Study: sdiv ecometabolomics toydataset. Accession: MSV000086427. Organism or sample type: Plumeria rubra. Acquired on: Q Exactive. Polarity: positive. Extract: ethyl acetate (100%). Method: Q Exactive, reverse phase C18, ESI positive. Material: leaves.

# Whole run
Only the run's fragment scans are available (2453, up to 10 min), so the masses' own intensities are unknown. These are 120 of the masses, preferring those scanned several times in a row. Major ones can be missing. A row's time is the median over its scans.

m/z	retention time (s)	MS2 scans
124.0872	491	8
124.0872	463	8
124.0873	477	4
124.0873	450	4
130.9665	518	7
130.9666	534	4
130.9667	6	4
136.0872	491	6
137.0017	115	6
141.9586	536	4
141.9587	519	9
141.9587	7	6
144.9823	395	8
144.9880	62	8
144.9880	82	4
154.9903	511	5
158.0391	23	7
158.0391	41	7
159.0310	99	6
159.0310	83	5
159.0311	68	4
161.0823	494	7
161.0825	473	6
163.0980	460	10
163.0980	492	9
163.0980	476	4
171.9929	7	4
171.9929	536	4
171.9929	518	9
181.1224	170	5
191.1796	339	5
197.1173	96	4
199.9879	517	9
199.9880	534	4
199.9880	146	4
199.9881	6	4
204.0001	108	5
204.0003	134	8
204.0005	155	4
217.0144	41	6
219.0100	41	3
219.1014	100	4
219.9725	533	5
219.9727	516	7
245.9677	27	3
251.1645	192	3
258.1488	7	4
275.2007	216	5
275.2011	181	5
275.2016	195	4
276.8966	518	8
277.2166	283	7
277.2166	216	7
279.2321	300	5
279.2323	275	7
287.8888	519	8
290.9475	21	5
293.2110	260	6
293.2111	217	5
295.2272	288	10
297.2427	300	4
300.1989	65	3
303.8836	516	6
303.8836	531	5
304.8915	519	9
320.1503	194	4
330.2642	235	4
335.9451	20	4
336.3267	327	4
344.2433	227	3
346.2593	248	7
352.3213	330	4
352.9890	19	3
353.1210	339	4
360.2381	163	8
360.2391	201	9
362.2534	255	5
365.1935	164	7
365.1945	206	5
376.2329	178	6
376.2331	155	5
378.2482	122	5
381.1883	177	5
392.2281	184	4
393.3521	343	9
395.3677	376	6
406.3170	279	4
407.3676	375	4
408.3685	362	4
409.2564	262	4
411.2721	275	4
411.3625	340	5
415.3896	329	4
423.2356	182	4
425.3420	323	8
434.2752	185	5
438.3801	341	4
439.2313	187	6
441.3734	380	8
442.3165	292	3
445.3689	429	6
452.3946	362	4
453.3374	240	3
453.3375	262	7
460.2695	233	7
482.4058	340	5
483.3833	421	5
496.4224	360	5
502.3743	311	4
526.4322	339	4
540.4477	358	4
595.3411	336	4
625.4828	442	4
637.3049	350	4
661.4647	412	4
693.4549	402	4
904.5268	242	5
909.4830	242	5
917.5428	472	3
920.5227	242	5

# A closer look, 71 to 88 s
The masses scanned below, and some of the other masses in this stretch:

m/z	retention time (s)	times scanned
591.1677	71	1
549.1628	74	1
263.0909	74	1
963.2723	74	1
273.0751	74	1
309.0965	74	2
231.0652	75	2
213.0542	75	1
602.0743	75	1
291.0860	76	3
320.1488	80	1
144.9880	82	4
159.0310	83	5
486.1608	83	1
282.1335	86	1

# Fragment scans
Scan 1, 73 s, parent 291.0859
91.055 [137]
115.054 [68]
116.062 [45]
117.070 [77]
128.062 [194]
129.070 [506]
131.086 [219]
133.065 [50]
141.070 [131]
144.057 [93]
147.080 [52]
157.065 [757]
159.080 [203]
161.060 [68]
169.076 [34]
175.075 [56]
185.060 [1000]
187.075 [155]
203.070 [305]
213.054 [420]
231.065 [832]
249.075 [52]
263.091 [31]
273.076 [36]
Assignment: [M+H]+, C15H14O6, CC=C1C(=O)OC23C=CC4C(C(=O)OC)=COC(OC12)C43, Plumericin [level 2].
Peaks: m/z 91.055 C7H7+; m/z 115.054 C9H7+ loss of C6H8O6; m/z 117.070 C9H9+ loss of C6H6O6; m/z 128.062 C10H8+•; m/z 129.070 C10H9+ loss of C5H6O6; m/z 131.086 C10H11+ loss of C5H4O6; m/z 133.065 C9H9O+ loss of C6H6O5; m/z 141.070 C11H9+ loss of C4H6O6; m/z 147.080 C10H11O+ loss of C5H4O5; m/z 157.065 C11H9O+ loss of C4H6O5; m/z 159.080 C11H11O+ loss of C4H4O5; m/z 161.060 C10H9O2+ loss of C5H6O4; m/z 175.075 C11H11O2+ loss of C4H4O4; m/z 185.060 C12H9O2+ loss of C3H6O4; m/z 187.075 C12H11O2+ loss of C3H4O4; m/z 203.070 C12H11O3+ loss of C3H4O3; m/z 213.054 C13H9O3+ loss of C2H6O3; m/z 231.065 C13H11O4+ loss of C2H4O2; m/z 249.075 C13H13O5+ loss of C2H2O; m/z 263.091 C14H15O5+ loss of CO; m/z 273.076 C15H13O5+ loss of H2O

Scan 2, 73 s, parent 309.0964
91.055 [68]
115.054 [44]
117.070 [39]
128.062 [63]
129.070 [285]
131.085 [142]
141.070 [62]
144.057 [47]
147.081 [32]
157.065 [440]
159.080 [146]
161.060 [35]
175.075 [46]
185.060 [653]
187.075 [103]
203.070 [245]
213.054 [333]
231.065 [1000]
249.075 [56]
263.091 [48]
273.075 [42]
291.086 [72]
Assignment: The ion is C15H17O7+.
Peaks: m/z 91.055 C7H7+; m/z 115.054 C9H7+ loss of C6H10O7; m/z 129.070 C10H9+ loss of C5H8O7; m/z 131.085 C10H11+ loss of C5H6O7; m/z 141.070 C11H9+ loss of C4H8O7; m/z 157.065 C11H9O+ loss of C4H8O6; m/z 159.080 C11H11O+ loss of C4H6O6; m/z 175.075 C11H11O2+ loss of C4H6O5; m/z 185.060 C12H9O2+ loss of C3H8O5; m/z 187.075 C12H11O2+ loss of C3H6O5; m/z 203.070 C12H11O3+ loss of C3H6O4; m/z 213.054 C13H9O3+; m/z 231.065 C13H11O4+ loss of C2H6O3; m/z 249.075 C13H13O5+ loss of C2H4O2; m/z 263.091 C14H15O5+ loss of CH2O2; m/z 273.075 C15H13O5+ loss of 2 H2O; m/z 291.086 C15H15O6+ loss of H2O

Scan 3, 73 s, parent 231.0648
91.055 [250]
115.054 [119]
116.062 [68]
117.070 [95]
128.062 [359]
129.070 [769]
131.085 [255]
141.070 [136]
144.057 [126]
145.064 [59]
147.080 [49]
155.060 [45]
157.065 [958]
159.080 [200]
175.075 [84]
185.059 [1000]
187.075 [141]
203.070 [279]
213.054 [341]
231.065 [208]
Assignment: Level 3: related to the [M+H-H2O]+ ion of Plumericin, CC=C1C(=O)OC23C=CC4C(C(=O)OC)=COC(OC12)C43, with -C2H2O (-42.0106 Da). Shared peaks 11, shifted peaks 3. Ion formula C13H11O4+. The scaffold is a hypothesis.
Peaks: m/z 115.054 C9H7+ loss of C4H4O4; m/z 117.070 C9H9+ loss of C4H2O4; m/z 128.062 C10H8+•; m/z 129.070 C10H9+ loss of C3H2O4; m/z 141.070 C11H9+ loss of C2H2O4; m/z 145.064 C10H9O+ loss of C3H2O3; m/z 157.065 C11H9O+ loss of C2H2O3; m/z 185.059 C12H9O2+ loss of CH2O2; m/z 187.075 C12H11O2+ loss of CO2; m/z 203.070 C12H11O3+ loss of CO; m/z 213.054 C13H9O3+ loss of H2O; m/z 231.065 precursor

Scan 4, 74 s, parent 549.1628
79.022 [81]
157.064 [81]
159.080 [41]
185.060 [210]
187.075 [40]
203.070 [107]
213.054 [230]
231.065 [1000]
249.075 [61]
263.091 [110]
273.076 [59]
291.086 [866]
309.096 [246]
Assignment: Formula candidates: C26H29O13+ 0.31; C23H33O13S+ 0.09. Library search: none.

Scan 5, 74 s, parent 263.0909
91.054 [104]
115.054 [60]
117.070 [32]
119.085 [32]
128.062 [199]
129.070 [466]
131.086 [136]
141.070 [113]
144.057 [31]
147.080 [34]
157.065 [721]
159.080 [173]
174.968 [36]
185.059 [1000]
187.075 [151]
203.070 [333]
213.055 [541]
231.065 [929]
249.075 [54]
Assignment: The ion is C14H15O5+.
Peaks: m/z 91.054 C7H7+ loss of C7H8O5; m/z 115.054 C9H7+ loss of C5H8O5; m/z 128.062 C10H8+•; m/z 129.070 C10H9+ loss of C4H6O5; m/z 131.086 C10H11+ loss of C4H4O5; m/z 141.070 C11H9+ loss of C3H6O5; m/z 157.065 C11H9O+ loss of C3H6O4; m/z 159.080 C11H11O+ loss of C3H4O4; m/z 185.059 C12H9O2+ loss of C2H6O3; m/z 187.075 C12H11O2+ loss of C2H4O3; m/z 203.070 C12H11O3+ loss of C2H4O2; m/z 213.055 C13H9O3+; m/z 231.065 C13H11O4+ loss of CH4O; m/z 249.075 C13H13O5+ loss of CH2

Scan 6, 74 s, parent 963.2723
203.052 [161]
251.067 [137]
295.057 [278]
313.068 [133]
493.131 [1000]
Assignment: Best ion formula, uncertain: C42H52NaO24+.
Peaks: m/z 203.052 C6H12NaO6+; m/z 251.067 C14H12NaO3+; m/z 295.057 C15H12NaO5+; m/z 313.068 C15H14NaO6+

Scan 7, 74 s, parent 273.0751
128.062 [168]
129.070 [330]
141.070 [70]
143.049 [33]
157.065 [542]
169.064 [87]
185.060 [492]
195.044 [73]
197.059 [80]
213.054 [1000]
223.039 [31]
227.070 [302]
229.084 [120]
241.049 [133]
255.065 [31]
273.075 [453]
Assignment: Elutes with scan 1, and the two masses fit one molecule, C15H14O6, as [M+H]+ there and [M+H-H2O]+ here. That would make the ion C15H13O5+.
Peaks: m/z 128.062 C10H8+•; m/z 129.070 C10H9+ loss of C5H4O5; m/z 141.070 C11H9+ loss of C4H4O5; m/z 157.065 C11H9O+ loss of C4H4O4; m/z 169.064 C12H9O+ loss of C3H4O4; m/z 185.060 C12H9O2+ loss of C3H4O3; m/z 195.044 C13H7O2+ loss of C2H6O3; m/z 197.059 C13H9O2+ loss of C2H4O3; m/z 213.054 C13H9O3+ loss of C2H4O2; m/z 227.070 C14H11O3+ loss of CH2O2; m/z 241.049 C14H9O4+ loss of CH4O; m/z 273.075 precursor

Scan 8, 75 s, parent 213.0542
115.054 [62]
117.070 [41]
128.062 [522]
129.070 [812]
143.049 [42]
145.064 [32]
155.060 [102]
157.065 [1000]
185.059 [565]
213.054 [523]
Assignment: The ion is C13H9O3+.
Peaks: m/z 115.054 C9H7+ loss of C4H2O3; m/z 128.062 C10H8+•; m/z 129.070 C10H9+ loss of C3O3; m/z 143.049 C10H7O+ loss of C3H2O2; m/z 157.065 C11H9O+ loss of C2O2; m/z 185.059 C12H9O2+ loss of CO; m/z 213.054 precursor

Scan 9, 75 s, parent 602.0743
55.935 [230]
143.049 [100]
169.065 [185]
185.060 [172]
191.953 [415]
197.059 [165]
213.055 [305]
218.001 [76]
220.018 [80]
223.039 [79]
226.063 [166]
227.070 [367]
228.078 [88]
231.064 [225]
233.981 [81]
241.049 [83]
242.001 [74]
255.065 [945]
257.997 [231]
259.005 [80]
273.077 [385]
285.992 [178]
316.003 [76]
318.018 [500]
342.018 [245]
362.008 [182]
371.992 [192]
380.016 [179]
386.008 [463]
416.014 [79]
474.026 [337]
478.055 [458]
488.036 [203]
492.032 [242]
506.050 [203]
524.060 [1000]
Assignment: Formula candidates: C30H20NO11S+ 0.08. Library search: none.

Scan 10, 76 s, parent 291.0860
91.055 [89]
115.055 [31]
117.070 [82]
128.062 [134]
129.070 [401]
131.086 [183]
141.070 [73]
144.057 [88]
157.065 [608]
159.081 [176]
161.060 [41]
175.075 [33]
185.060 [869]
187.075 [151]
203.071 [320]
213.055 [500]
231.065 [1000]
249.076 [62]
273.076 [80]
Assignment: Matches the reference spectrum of Plumericin. Formula C15H14O6, ion [M+H]+, structure C12OC3OC=C(C(=O)OC)C4C=CC1(OC(=O)C2=CC)C34.
Peaks: m/z 91.055 C7H7+; m/z 115.055 C9H7+ loss of C6H8O6; m/z 117.070 C9H9+ loss of C6H6O6; m/z 128.062 C10H8+•; m/z 129.070 C10H9+ loss of C5H6O6; m/z 131.086 C10H11+ loss of C5H4O6; m/z 141.070 C11H9+ loss of C4H6O6; m/z 157.065 C11H9O+ loss of C4H6O5; m/z 159.081 C11H11O+ loss of C4H4O5; m/z 161.060 C10H9O2+ loss of C5H6O4; m/z 175.075 C11H11O2+ loss of C4H4O4; m/z 185.060 C12H9O2+ loss of C3H6O4; m/z 187.075 C12H11O2+ loss of C3H4O4; m/z 203.071 C12H11O3+ loss of C3H4O3; m/z 213.055 C13H9O3+ loss of C2H6O3; m/z 231.065 C13H11O4+ loss of C2H4O2; m/z 249.076 C13H13O5+ loss of C2H2O; m/z 273.076 C15H13O5+ loss of H2O

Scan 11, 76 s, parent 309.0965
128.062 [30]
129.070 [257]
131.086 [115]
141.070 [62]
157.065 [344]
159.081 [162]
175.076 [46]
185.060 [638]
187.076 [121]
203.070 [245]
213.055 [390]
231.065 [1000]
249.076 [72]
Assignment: The ion is C15H17O7+.
Peaks: m/z 129.070 C10H9+ loss of C5H8O7; m/z 131.086 C10H11+ loss of C5H6O7; m/z 141.070 C11H9+ loss of C4H8O7; m/z 157.065 C11H9O+ loss of C4H8O6; m/z 159.081 C11H11O+ loss of C4H6O6; m/z 175.076 C11H11O2+ loss of C4H6O5; m/z 185.060 C12H9O2+ loss of C3H8O5; m/z 187.076 C12H11O2+ loss of C3H6O5; m/z 203.070 C12H11O3+ loss of C3H6O4; m/z 213.055 C13H9O3+; m/z 231.065 C13H11O4+ loss of C2H6O3; m/z 249.076 C13H13O5+ loss of C2H4O2

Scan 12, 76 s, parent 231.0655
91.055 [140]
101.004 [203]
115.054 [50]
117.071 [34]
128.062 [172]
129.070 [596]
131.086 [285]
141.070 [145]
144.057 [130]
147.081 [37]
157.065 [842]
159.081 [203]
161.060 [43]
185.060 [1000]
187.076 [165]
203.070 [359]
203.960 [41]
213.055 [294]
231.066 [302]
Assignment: The ion is C13H11O4+.
Peaks: m/z 91.055 C7H7+ loss of C6H4O4; m/z 115.054 C9H7+ loss of C4H4O4; m/z 128.062 C10H8+•; m/z 129.070 C10H9+ loss of C3H2O4; m/z 131.086 C10H11+ loss of C3O4; m/z 141.070 C11H9+ loss of C2H2O4; m/z 144.057 C10H8O+•; m/z 157.065 C11H9O+ loss of C2H2O3; m/z 159.081 C11H11O+ loss of C2O3; m/z 161.060 C10H9O2+ loss of C3H2O2; m/z 185.060 C12H9O2+ loss of CH2O2; m/z 187.076 C12H11O2+ loss of CO2; m/z 203.070 C12H11O3+ loss of CO; m/z 213.055 C13H9O3+ loss of H2O; m/z 231.066 precursor

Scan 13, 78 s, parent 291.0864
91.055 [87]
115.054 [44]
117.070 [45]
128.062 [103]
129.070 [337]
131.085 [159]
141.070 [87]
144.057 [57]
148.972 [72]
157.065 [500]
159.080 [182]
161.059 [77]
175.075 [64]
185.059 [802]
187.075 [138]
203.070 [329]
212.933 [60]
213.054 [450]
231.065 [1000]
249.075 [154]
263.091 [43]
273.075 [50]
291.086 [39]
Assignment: C15H14O6, seen as [M+H]+. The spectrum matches Plumericin, CC=C1C(=O)OC23C=CC4C(C(=O)OC)=COC(OC12)C43 (MSI level 2).
Peaks: m/z 91.055 C7H7+; m/z 115.054 C9H7+ loss of C6H8O6; m/z 117.070 C9H9+ loss of C6H6O6; m/z 128.062 C10H8+•; m/z 129.070 C10H9+ loss of C5H6O6; m/z 131.085 C10H11+ loss of C5H4O6; m/z 141.070 C11H9+ loss of C4H6O6; m/z 157.065 C11H9O+ loss of C4H6O5; m/z 159.080 C11H11O+ loss of C4H4O5; m/z 161.059 C10H9O2+ loss of C5H6O4; m/z 175.075 C11H11O2+ loss of C4H4O4; m/z 185.059 C12H9O2+ loss of C3H6O4; m/z 187.075 C12H11O2+ loss of C3H4O4; m/z 203.070 C12H11O3+ loss of C3H4O3; m/z 213.054 C13H9O3+ loss of C2H6O3; m/z 231.065 C13H11O4+ loss of C2H4O2; m/z 249.075 C13H13O5+ loss of C2H2O; m/z 263.091 C14H15O5+ loss of CO; m/z 273.075 C15H13O5+ loss of H2O; m/z 291.086 precursor

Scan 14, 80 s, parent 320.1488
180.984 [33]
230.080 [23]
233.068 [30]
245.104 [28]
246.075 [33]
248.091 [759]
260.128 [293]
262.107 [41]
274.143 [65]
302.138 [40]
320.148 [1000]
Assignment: Ion C17H22NO5+, likely [M+H]+ of C17H21NO5; structure open.
Peaks: m/z 246.075 C13H12NO4+ loss of C4H10O; m/z 248.091 C13H14NO4+ loss of C4H8O; m/z 260.128 C15H18NO3+ loss of C2H4O2; m/z 262.107 C14H16NO4+ loss of C3H6O; m/z 274.143 C16H20NO3+ loss of CH2O2; m/z 302.138 C17H20NO4+ loss of H2O; m/z 320.148 precursor

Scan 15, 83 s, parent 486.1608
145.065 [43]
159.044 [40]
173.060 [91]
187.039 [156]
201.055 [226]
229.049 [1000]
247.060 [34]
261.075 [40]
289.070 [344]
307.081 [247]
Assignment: Ion C21H28NO12+, likely [M+NH4]+ of C21H24O12; structure open.
Peaks: m/z 145.065 C10H9O+; m/z 159.044 C10H7O2+; m/z 173.060 C11H9O2+; m/z 187.039 C11H7O3+; m/z 201.055 C12H9O3+; m/z 229.049 C13H9O4+; m/z 261.075 C14H13O5+; m/z 289.070 C15H13O6+ loss of C6H15NO6; m/z 307.081 C15H15O7+ loss of C6H13NO5
Candidates for C21H24O12 [M+NH4]+, with the chance of each: COC(=O)C1=COC(OC2OC(CO)C(O)C(O)C2O)C2C1C=CC21C=C(C(C)=O)C(=O)O1 (in silico): 0.17; O=C(O)CCc1cc(O)c(O)cc1-c1c(O)cc(O)cc1OC1OC(CO)C(O)C(O)C1O: 0.05; not listed: 0.78

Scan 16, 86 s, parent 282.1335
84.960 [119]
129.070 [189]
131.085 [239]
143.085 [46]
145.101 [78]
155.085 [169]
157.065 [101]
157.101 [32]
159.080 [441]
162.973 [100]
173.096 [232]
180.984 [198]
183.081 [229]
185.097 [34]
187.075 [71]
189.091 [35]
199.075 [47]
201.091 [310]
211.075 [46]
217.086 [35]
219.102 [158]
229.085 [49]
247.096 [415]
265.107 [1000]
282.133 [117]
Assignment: Ion C14H20NO5+, likely [M+NH4]+ of C14H16O5; structure open.
Peaks: m/z 129.070 C10H9+ loss of C4H11NO5; m/z 131.085 C10H11+ loss of C4H9NO5; m/z 143.085 C11H11+ loss of C3H9NO5; m/z 145.101 C11H13+ loss of C3H7NO5; m/z 155.085 C12H11+; m/z 157.065 C11H9O+; m/z 159.080 C11H11O+ loss of C3H9NO4; m/z 173.096 C12H13O+ loss of C2H7NO4; m/z 183.081 C13H11O+; m/z 187.075 C12H11O2+; m/z 199.075 C13H11O2+; m/z 201.091 C13H13O2+; m/z 211.075 C14H11O2+; m/z 219.102 C13H15O3+ loss of CH5NO2; m/z 229.085 C14H13O3+ loss of 2 H2O + NH3; m/z 247.096 C14H15O4+ loss of H2O + NH3; m/z 265.107 C14H17O5+ loss of NH3; m/z 282.133 precursor
Candidates for C14H16O5 [M+NH4]+, with the chance of each: CC12COC(=O)C1(O)C1CC3(CCC=C32)CC(=O)O1: 0.06; CC12CC3OC(=O)CC3C3C=C(CCC1O2)C(=O)O3: 0.04; CC12CC=C3C(=O)OCC3(CC(=O)O)C13OC3CC2: 0.04; not listed: 0.86

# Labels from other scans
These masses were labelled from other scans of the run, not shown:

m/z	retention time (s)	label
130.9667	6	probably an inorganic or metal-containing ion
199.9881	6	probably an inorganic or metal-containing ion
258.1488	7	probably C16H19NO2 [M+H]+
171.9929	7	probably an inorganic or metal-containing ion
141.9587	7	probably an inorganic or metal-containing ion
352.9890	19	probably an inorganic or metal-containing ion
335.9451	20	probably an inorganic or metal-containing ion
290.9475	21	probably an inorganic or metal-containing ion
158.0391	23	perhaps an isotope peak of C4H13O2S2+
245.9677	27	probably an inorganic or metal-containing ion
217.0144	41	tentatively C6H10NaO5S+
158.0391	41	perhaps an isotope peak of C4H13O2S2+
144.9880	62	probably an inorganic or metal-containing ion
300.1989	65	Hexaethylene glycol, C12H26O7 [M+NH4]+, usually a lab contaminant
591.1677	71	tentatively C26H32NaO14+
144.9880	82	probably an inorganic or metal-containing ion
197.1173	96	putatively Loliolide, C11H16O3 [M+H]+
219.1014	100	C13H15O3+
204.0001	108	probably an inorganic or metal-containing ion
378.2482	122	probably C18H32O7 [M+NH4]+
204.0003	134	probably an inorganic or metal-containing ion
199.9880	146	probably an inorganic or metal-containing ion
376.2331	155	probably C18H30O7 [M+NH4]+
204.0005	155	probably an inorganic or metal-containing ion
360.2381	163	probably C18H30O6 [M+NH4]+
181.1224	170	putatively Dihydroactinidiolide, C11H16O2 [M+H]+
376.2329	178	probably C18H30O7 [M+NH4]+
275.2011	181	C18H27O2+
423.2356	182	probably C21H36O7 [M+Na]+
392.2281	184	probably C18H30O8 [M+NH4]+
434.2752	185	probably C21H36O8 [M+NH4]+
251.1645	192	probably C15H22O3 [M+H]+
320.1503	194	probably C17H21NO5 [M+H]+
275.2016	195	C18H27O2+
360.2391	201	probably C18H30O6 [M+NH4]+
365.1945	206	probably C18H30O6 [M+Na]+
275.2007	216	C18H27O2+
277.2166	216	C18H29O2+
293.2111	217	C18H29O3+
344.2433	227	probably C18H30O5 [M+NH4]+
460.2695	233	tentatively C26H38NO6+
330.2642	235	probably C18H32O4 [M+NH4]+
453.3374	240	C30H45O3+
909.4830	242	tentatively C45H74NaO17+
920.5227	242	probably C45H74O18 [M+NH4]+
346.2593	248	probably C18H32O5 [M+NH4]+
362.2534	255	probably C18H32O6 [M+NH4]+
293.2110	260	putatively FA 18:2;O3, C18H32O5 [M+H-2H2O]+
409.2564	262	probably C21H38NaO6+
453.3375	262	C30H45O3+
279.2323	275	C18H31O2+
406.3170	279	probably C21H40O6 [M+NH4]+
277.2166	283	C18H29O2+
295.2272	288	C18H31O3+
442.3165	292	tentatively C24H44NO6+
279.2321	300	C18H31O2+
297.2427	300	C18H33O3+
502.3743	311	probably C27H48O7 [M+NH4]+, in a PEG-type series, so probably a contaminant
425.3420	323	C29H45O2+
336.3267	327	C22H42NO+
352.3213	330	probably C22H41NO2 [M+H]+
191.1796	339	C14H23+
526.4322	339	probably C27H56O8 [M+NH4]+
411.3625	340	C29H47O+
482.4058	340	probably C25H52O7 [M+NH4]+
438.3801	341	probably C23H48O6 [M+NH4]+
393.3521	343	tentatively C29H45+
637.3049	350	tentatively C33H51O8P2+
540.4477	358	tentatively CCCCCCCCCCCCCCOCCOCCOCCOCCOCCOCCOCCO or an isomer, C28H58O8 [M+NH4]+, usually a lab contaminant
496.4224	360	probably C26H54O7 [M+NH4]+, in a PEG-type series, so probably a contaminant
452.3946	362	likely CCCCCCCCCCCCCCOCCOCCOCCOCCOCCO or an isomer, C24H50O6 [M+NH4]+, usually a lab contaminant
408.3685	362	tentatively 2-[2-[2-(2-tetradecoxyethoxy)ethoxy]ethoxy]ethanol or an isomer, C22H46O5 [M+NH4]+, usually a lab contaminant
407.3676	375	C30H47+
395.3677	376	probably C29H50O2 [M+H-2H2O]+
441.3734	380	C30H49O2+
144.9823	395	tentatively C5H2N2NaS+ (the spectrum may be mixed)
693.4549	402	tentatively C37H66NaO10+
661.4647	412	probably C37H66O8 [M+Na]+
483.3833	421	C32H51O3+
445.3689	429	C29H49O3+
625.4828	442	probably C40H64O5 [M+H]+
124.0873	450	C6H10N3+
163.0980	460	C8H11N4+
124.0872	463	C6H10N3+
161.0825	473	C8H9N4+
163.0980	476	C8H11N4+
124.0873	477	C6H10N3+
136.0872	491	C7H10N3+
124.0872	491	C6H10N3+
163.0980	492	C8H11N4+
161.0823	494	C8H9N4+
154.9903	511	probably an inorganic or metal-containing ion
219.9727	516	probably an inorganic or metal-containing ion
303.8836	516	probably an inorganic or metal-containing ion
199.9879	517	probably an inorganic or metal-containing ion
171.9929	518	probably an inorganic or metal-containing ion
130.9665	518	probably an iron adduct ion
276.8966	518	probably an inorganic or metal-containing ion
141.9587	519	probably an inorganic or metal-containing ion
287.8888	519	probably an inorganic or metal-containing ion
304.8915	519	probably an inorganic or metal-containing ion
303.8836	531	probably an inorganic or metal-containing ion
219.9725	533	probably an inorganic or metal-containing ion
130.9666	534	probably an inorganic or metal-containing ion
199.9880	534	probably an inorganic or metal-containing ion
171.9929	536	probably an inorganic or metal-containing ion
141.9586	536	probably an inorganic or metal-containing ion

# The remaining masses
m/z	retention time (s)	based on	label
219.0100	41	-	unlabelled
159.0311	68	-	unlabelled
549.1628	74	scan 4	unlabelled
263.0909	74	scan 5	C14H15O5+
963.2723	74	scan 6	tentatively C42H52NaO24+
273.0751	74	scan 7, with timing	probably [M+H-H2O]+ of the molecule that gives 291.0860 (putatively Plumericin)
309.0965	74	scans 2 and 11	C15H17O7+
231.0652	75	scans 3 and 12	C13H11O4+
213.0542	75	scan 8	C13H9O3+
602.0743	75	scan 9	unlabelled
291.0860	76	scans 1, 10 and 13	putatively Plumericin, C15H14O6 [M+H]+
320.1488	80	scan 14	probably C17H21NO5 [M+H]+
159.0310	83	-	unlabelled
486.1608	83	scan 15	probably C21H24O12 [M+NH4]+
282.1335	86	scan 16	probably C14H16O5 [M+NH4]+
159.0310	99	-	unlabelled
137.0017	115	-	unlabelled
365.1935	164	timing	probably [M+Na]+ of the molecule that gives 360.2381 (C18H30O6)
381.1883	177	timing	probably [M+Na]+ of the molecule that gives 376.2329 (C18H30O7)
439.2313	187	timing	probably [M+Na]+ of the molecule that gives 434.2752 (C21H36O8)
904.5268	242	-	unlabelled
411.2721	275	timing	probably [M+Na]+ of the molecule that gives 406.3170 (C21H40O6)
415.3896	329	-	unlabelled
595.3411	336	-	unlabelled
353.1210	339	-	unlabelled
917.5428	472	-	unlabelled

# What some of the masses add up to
- At 76 s, 2 masses probably come from one molecule, putatively Plumericin (C15H14O6): 291.0860 [M+H]+ and 273.0751 [M+H-H2O]+.
- At 163 s, 2 masses probably come from one molecule, C18H30O6: 360.2381 [M+NH4]+ and 365.1935 [M+Na]+.
- At 178 s, 2 masses probably come from one molecule, C18H30O7: 376.2329 [M+NH4]+ and 381.1883 [M+Na]+.
- At 185 s, 2 masses probably come from one molecule, C21H36O8: 434.2752 [M+NH4]+ and 439.2313 [M+Na]+.
- At 279 s, 2 masses probably come from one molecule, C21H40O6: 406.3170 [M+NH4]+ and 411.2721 [M+Na]+.